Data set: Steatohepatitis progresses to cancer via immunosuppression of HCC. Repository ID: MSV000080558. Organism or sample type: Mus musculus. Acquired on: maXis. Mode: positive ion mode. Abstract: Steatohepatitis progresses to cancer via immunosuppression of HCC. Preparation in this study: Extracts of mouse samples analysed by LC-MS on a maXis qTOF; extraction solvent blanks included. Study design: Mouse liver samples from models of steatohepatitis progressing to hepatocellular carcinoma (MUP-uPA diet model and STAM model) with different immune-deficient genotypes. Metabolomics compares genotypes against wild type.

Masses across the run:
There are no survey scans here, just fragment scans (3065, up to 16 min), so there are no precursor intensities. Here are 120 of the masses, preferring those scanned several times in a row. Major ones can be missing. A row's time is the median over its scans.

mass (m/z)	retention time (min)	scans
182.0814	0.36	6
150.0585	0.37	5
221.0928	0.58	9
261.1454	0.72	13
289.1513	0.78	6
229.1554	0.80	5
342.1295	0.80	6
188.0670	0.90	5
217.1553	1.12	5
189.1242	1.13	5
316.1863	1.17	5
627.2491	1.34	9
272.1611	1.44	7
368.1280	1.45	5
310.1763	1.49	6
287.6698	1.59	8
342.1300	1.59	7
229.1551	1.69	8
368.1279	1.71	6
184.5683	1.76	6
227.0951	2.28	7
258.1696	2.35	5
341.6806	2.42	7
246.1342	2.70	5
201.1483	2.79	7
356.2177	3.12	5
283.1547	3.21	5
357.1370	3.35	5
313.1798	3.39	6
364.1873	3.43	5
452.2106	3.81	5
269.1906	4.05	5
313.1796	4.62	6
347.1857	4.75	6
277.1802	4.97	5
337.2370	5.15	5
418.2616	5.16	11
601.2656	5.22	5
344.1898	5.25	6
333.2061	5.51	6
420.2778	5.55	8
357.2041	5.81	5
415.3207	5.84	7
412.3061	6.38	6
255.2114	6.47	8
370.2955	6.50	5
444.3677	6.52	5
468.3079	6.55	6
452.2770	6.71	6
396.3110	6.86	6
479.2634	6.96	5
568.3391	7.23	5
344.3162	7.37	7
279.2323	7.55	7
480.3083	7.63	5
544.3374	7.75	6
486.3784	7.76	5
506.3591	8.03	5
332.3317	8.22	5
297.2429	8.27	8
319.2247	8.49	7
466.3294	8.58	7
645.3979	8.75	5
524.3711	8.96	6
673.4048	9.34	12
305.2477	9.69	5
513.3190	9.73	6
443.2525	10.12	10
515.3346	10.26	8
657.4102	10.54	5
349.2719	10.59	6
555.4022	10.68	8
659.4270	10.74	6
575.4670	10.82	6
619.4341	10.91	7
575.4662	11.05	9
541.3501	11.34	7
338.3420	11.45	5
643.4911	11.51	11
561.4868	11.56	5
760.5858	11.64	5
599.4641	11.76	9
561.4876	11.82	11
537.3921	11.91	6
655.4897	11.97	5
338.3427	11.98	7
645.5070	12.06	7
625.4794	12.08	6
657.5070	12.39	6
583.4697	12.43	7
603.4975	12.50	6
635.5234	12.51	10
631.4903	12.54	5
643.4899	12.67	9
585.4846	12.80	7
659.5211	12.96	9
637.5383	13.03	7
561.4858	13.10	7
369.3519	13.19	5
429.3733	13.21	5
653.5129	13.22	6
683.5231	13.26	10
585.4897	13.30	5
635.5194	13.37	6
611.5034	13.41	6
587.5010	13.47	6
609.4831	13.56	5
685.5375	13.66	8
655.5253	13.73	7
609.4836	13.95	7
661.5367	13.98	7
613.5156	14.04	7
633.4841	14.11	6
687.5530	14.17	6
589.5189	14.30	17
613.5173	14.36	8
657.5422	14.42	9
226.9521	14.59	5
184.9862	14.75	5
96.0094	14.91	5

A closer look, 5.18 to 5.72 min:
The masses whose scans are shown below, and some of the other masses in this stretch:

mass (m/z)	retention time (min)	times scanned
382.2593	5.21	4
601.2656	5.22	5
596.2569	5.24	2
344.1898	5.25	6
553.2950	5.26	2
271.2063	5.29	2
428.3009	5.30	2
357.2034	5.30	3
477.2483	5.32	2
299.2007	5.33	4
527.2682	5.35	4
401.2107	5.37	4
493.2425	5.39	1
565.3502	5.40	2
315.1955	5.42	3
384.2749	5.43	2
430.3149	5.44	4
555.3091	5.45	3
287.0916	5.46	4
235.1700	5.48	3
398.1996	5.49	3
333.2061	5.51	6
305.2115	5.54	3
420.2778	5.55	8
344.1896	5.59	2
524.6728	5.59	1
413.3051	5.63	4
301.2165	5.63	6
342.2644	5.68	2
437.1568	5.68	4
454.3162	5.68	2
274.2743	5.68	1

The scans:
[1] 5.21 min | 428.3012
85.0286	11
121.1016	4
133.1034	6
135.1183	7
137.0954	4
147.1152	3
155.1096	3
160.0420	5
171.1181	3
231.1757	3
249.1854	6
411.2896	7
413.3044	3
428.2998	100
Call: Best ion formula, uncertain: C23H42NO6+.

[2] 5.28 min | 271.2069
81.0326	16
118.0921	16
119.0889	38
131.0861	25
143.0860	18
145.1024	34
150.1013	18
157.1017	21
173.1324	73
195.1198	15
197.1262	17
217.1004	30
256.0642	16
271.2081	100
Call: By mass alone: 173.1324 C13H17+, 157.1017 C12H13+, 143.0860 C11H11+, 131.0861 C10H11+. No formula scored well. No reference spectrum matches.

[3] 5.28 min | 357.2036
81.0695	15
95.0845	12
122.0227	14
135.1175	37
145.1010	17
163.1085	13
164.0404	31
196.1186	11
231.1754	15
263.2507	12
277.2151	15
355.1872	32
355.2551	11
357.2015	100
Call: C20H30NaO4+; most likely C20H30O4 as [M+Na]+. No structure assigned.

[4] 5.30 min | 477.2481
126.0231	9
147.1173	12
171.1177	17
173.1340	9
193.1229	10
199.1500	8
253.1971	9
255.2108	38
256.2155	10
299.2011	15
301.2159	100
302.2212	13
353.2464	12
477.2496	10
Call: Ion formula C26H37O8+; adduct and structure open.
Peak assignments:
  147.1173 = C11H15+
  171.1177 = C13H15+
  193.1229 = C12H17O2+
  255.2108 = C19H27+
  299.2011 = C20H27O2+
  301.2159 = C20H29O2+
  353.2464 = C24H33O2+
  477.2496 = precursor

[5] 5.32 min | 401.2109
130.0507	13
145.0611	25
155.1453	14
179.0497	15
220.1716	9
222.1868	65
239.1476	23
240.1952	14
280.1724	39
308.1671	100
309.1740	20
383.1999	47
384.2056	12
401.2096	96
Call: C19H33N2O5S+; most likely C19H32N2O5S as [M+H]+. No structure assigned.
Peak assignments:
  130.0507 = C5H8NO3+
  145.0611 = C5H9N2O3+
  179.0497 = C13H7O+
  239.1476 = C14H23OS+
  240.1952 = C14H26NO2+
  280.1724 = C16H26NOS+
  308.1671 = C17H26NO2S+
  309.1740 = C14H29O5S+
  383.1999 = C19H31N2O4S+
  401.2096 = precursor

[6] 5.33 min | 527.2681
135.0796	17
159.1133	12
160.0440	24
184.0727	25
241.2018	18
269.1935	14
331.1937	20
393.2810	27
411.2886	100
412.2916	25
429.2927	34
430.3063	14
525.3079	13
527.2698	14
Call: Best ion formula, uncertain: C27H43O8S+. This scan alone may not settle the call. Much of the strong signal is not assigned to this ion.

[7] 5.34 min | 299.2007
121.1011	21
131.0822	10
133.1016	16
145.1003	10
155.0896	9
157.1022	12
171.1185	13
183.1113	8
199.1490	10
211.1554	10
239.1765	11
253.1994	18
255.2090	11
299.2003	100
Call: Ion formula C20H27O2+; adduct and structure open.

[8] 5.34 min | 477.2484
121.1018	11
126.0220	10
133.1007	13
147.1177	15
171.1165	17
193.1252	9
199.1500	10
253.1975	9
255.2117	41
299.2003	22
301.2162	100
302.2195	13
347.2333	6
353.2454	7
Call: Ion formula C26H37O8+; adduct and structure open.
Peak assignments:
  121.1018 = C9H13+
  133.1007 = C10H13+
  147.1177 = C11H15+
  171.1165 = C13H15+
  255.2117 = C19H27+
  299.2003 = C20H27O2+
  301.2162 = C20H29O2+

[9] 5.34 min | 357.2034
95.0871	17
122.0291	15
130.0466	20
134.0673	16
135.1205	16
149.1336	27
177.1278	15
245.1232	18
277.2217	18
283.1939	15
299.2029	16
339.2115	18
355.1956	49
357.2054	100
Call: Best ion formula, uncertain: C20H30NaO4+. This scan alone may not settle the call. Much of the strong signal is not assigned to this ion.

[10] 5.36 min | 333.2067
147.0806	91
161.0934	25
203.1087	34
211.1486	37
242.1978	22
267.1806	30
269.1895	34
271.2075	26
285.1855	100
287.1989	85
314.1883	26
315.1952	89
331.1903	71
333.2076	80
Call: Ion formula C20H29O4+; adduct and structure open.
Peak assignments:
  147.0806 = C10H11O+
  211.1486 = C16H19+
  269.1895 = C19H25O+
  285.1855 = C19H25O2+
  287.1989 = C19H27O2+
  314.1883 = C20H26O3+•
  315.1952 = C20H27O3+
  333.2076 = precursor

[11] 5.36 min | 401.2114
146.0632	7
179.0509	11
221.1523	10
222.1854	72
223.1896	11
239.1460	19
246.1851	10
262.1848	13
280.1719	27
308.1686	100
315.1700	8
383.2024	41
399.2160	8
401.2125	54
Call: C19H33N2O5S+; most likely C19H32N2O5S as [M+H]+. No structure assigned.
Peak assignments:
  146.0632 = C6H12NOS+
  222.1854 = C14H24NO+
  239.1460 = C14H23OS+
  246.1851 = C16H24NO+
  262.1848 = C13H28NO2S+
  280.1719 = C16H26NOS+
  308.1686 = C17H26NO2S+
  315.1700 = C18H23N2O3+
  401.2125 = precursor

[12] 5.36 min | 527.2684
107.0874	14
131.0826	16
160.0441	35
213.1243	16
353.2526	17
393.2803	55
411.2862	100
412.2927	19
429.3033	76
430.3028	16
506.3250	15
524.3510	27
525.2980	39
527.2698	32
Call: Best ion formula, uncertain: C27H43O8S+. This scan alone may not settle the call.

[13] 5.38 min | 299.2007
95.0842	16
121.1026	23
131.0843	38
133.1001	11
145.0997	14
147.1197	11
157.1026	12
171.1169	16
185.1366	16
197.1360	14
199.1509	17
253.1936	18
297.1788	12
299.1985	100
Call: By mass alone: 171.1169 C13H15+. No formula scored well. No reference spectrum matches.

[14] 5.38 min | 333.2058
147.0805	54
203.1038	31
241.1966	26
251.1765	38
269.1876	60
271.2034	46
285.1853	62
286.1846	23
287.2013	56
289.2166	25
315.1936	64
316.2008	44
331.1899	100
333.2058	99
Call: C20H29O4+; most likely C20H28O4 as [M+H]+. No structure assigned.

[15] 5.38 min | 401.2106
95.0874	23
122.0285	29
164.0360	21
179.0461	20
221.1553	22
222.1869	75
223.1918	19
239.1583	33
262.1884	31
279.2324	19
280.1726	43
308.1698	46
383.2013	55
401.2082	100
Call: C19H33N2O5S+; most likely C19H32N2O5S as [M+H]+. No structure assigned. This scan alone may not settle the call.
Peak assignments:
  179.0461 = C8H7N2O3+
  239.1583 = C13H23N2S+
  279.2324 = C18H31O2+
  280.1726 = C16H26NOS+
  308.1698 = C17H26NO2S+
  383.2013 = C19H31N2O4S+
  401.2082 = precursor

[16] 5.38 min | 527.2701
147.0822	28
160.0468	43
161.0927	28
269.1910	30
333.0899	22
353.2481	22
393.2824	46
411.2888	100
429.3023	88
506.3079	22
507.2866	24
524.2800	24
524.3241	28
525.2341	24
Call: Best ion formula, uncertain: C27H43O8S+. This scan alone may not settle the call.

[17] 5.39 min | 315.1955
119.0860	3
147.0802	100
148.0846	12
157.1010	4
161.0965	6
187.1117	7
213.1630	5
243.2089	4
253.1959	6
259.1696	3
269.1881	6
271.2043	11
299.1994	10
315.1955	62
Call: Ion formula C20H27O3+; adduct and structure open.
Peak assignments:
  147.0802 = C10H11O+
  161.0965 = C11H13O+
  187.1117 = C13H15O+
  213.1630 = C16H21+
  253.1959 = C19H25+
  271.2043 = C19H27O+
  315.1955 = precursor

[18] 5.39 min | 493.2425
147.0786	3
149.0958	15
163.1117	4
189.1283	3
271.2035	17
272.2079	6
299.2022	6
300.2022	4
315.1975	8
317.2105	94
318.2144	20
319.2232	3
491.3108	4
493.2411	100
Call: C26H37O9+; most likely C26H36O9 as [M+H]+. No structure assigned.
Peak assignments:
  149.0958 = C10H13O+
  163.1117 = C11H15O+
  299.2022 = C20H27O2+
  317.2105 = C20H29O3+
  493.2411 = precursor

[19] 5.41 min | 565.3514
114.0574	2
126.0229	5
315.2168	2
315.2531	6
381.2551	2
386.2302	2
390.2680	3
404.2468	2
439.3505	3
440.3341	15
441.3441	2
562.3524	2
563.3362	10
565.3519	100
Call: C27H53N2O8S+; most likely C27H52N2O8S as [M+H]+. No structure assigned. Class: Fatty Acyls. This scan alone may not settle the call.
Structure candidates for C27H52N2O8S [M+H]+, most likely first:
  C[N+](C)(C)CC(CC(=O)[O-])OC(=O)CCCCCCCCCCCCCCCCC(=O)NCCS(=O)(=O)O (in silico), p=18%
  something else, p=82%
Peak assignments:
  126.0229 = C2H8NO3S+
  315.2168 = C17H31O5+
  315.2531 = C18H35O4+
  386.2302 = C20H34O7+•
  390.2680 = C20H40NO4S+
  404.2468 = C20H38NO5S+
  439.3505 = C25H47N2O4+
  565.3519 = precursor

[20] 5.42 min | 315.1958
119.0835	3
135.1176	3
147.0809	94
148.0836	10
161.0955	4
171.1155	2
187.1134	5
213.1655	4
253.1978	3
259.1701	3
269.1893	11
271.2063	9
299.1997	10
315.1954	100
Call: Ion formula C20H27O3+; adduct and structure open.
Peak assignments:
  147.0809 = C10H11O+
  161.0955 = C11H13O+
  269.1893 = C19H25O+
  271.2063 = C19H27O+
  315.1954 = precursor

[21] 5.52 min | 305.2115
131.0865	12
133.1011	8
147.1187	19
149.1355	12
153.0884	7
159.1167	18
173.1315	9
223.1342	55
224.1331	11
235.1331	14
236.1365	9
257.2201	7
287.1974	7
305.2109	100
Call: Best ion formula, uncertain: C19H29O3+.
Peak assignments:
  131.0865 = C10H11+
  133.1011 = C10H13+
  159.1167 = C12H15+
  223.1342 = C13H19O3+
  235.1331 = C14H19O3+
  305.2109 = precursor

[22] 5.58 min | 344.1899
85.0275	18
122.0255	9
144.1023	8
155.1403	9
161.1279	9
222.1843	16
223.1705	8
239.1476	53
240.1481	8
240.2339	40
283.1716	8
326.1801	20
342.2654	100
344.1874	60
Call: Best ion formula, uncertain: C17H30NO4S+. This scan alone may not settle the call.

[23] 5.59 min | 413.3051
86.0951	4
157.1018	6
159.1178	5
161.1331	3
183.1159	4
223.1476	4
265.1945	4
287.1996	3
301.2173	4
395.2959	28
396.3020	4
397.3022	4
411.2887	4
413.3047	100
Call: The ion is best explained as C27H41O3+.
Peak assignments:
  157.1018 = C12H13+
  159.1178 = C12H15+
  161.1331 = C12H17+
  183.1159 = C14H15+
  223.1476 = C17H19+
  265.1945 = C20H25+
  287.1996 = C19H27O2+
  301.2173 = C20H29O2+
  395.2959 = C27H39O2+
  413.3047 = precursor

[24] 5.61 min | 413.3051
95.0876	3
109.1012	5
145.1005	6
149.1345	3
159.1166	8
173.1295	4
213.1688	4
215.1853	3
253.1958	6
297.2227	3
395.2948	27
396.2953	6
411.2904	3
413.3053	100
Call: C27H41O3+; most likely C27H40O3 as [M+H]+. No structure assigned. Class: Steroids and steroid derivatives.
Structure candidates for C27H40O3 [M+H]+, most likely first:
  Calcipotriol, C=C1C(=CC=C2CCCC3(C)C2CCC3C(C)C=CC(O)C2CC2)CC(O)CC1O, p=32%
  C=C1CCC(O)CC1=CC=C1CCCC2(C)C1CCC2C(C)C=CC(=O)C(C)(C)O, p=8%
  C=C1C(=CC=C2CCCC3(C)C2CCC3C(C)C=C=CC(C)(C)O)CC(O)CC1O, p=8%
  C=C1C(=CC=C2CCCC3(C)C2CCC3C(C)C=CC=C(C)CO)CC(O)CC1O, p=5%
  something else, p=47%
Peak assignments:
  109.1012 = C8H13+
  145.1005 = C11H13+
  159.1166 = C12H15+
  253.1958 = C19H25+
  297.2227 = C21H29O+
  395.2948 = C27H39O2+
  413.3053 = precursor

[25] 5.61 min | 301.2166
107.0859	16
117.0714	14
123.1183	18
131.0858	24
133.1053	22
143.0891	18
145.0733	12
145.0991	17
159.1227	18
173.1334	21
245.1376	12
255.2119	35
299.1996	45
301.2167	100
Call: Ion formula C20H29O2+; adduct and structure open.

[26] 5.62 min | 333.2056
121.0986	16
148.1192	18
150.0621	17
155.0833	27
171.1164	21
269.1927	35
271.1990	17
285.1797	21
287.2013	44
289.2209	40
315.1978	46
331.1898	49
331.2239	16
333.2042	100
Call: Ion formula C20H29O4+; adduct and structure open. Much of the strong signal is not assigned to this ion.

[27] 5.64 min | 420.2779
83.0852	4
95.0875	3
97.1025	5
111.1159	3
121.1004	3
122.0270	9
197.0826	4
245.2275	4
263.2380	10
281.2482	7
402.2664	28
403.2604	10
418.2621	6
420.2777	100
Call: C21H42NO5S+; most likely C21H41NO5S as [M+H]+. No structure assigned.
Peak assignments:
  83.0852 = C6H11+
  111.1159 = C8H15+
  121.1004 = C9H13+
  122.0270 = C3H8NO2S+
  245.2275 = C18H29+
  263.2380 = C18H31O+
  281.2482 = C18H33O2+
  402.2664 = C21H40NO4S+
  420.2777 = precursor

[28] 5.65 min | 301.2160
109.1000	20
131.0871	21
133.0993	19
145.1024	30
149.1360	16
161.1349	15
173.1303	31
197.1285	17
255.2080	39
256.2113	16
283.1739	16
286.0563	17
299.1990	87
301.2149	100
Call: Ion formula C20H29O2+; adduct and structure open.

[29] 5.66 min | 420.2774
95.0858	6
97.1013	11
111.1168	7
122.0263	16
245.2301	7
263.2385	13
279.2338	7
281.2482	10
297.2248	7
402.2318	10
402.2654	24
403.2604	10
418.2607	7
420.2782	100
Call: C21H42NO5S+; most likely C21H41NO5S as [M+H]+. No structure assigned.
Peak assignments:
  95.0858 = C7H11+
  97.1013 = C7H13+
  111.1168 = C8H15+
  122.0263 = C3H8NO2S+
  245.2301 = C15H33S+
  263.2385 = C18H31O+
  281.2482 = C18H33O2+
  297.2248 = C18H33OS+
  402.2654 = C21H40NO4S+
  420.2782 = precursor

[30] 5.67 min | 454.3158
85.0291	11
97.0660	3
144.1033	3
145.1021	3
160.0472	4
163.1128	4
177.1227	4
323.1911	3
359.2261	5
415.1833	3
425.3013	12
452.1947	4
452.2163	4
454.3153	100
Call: acylcarnitine; CAR 18:3;O2; C25H43NO6; [M+H]+. The places of the oxygens and of any double bond are not determined.
Peak assignments:
  85.0291 = C4H5O2+
  145.1021 = C11H13+
  454.3153 = precursor

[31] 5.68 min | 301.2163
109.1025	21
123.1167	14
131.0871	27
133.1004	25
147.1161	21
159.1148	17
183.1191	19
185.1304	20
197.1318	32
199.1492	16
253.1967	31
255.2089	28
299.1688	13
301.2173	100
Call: Ion formula C20H29O2+; adduct and structure open.

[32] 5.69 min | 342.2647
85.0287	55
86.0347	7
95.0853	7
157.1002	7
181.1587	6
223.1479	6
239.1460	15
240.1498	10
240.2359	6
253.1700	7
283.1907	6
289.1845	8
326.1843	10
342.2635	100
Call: Ion formula C19H36NO4+; adduct and structure open. Class: Fatty Acyls.
Peak assignments:
  85.0287 = C4H5O2+
  95.0853 = C7H11+
  181.1587 = C12H21O+
  283.1907 = C16H27O4+
  342.2635 = precursor

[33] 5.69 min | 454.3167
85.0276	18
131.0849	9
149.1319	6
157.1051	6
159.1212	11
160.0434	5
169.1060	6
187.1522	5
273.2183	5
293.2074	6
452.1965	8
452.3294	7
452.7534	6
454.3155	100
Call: Best ion formula, uncertain: C25H44NO6+.

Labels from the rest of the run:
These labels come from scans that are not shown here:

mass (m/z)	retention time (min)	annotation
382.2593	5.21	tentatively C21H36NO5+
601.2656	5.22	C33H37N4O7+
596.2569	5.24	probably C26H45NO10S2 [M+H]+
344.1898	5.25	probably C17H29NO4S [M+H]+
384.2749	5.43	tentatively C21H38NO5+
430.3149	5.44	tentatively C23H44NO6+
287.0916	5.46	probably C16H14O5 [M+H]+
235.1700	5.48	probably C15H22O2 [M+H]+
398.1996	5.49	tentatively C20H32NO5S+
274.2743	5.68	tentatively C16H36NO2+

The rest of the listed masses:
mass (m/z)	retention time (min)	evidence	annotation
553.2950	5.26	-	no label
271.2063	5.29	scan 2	no label
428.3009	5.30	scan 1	tentatively C23H42NO6+
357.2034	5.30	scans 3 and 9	probably C20H30O4 [M+Na]+
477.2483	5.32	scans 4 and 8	C26H37O8+
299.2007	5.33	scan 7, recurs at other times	probably C20H27O2+ (perhaps background, or a peak's tail)
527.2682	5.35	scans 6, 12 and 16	tentatively C27H43O8S+ (the spectrum may be mixed)
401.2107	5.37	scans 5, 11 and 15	probably C19H32N2O5S [M+H]+
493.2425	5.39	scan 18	probably C26H36O9 [M+H]+
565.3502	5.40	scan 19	probably C27H52N2O8S [M+H]+
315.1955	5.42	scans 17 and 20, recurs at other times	C20H27O3+ (perhaps background, or a peak's tail)
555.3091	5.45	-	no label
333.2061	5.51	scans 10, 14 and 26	probably C20H28O4 [M+H]+
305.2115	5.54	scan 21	tentatively C19H29O3+
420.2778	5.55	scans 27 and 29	probably C21H41NO5S [M+H]+
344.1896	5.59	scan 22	tentatively C17H30NO4S+
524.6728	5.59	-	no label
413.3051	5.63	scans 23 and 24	probably C27H40O3 [M+H]+
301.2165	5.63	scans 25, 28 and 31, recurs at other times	probably C20H29O2+ (perhaps background, or a peak's tail)
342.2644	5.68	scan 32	C19H36NO4+
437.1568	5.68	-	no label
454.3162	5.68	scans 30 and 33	CAR 18:3;O2, C25H43NO6 [M+H]+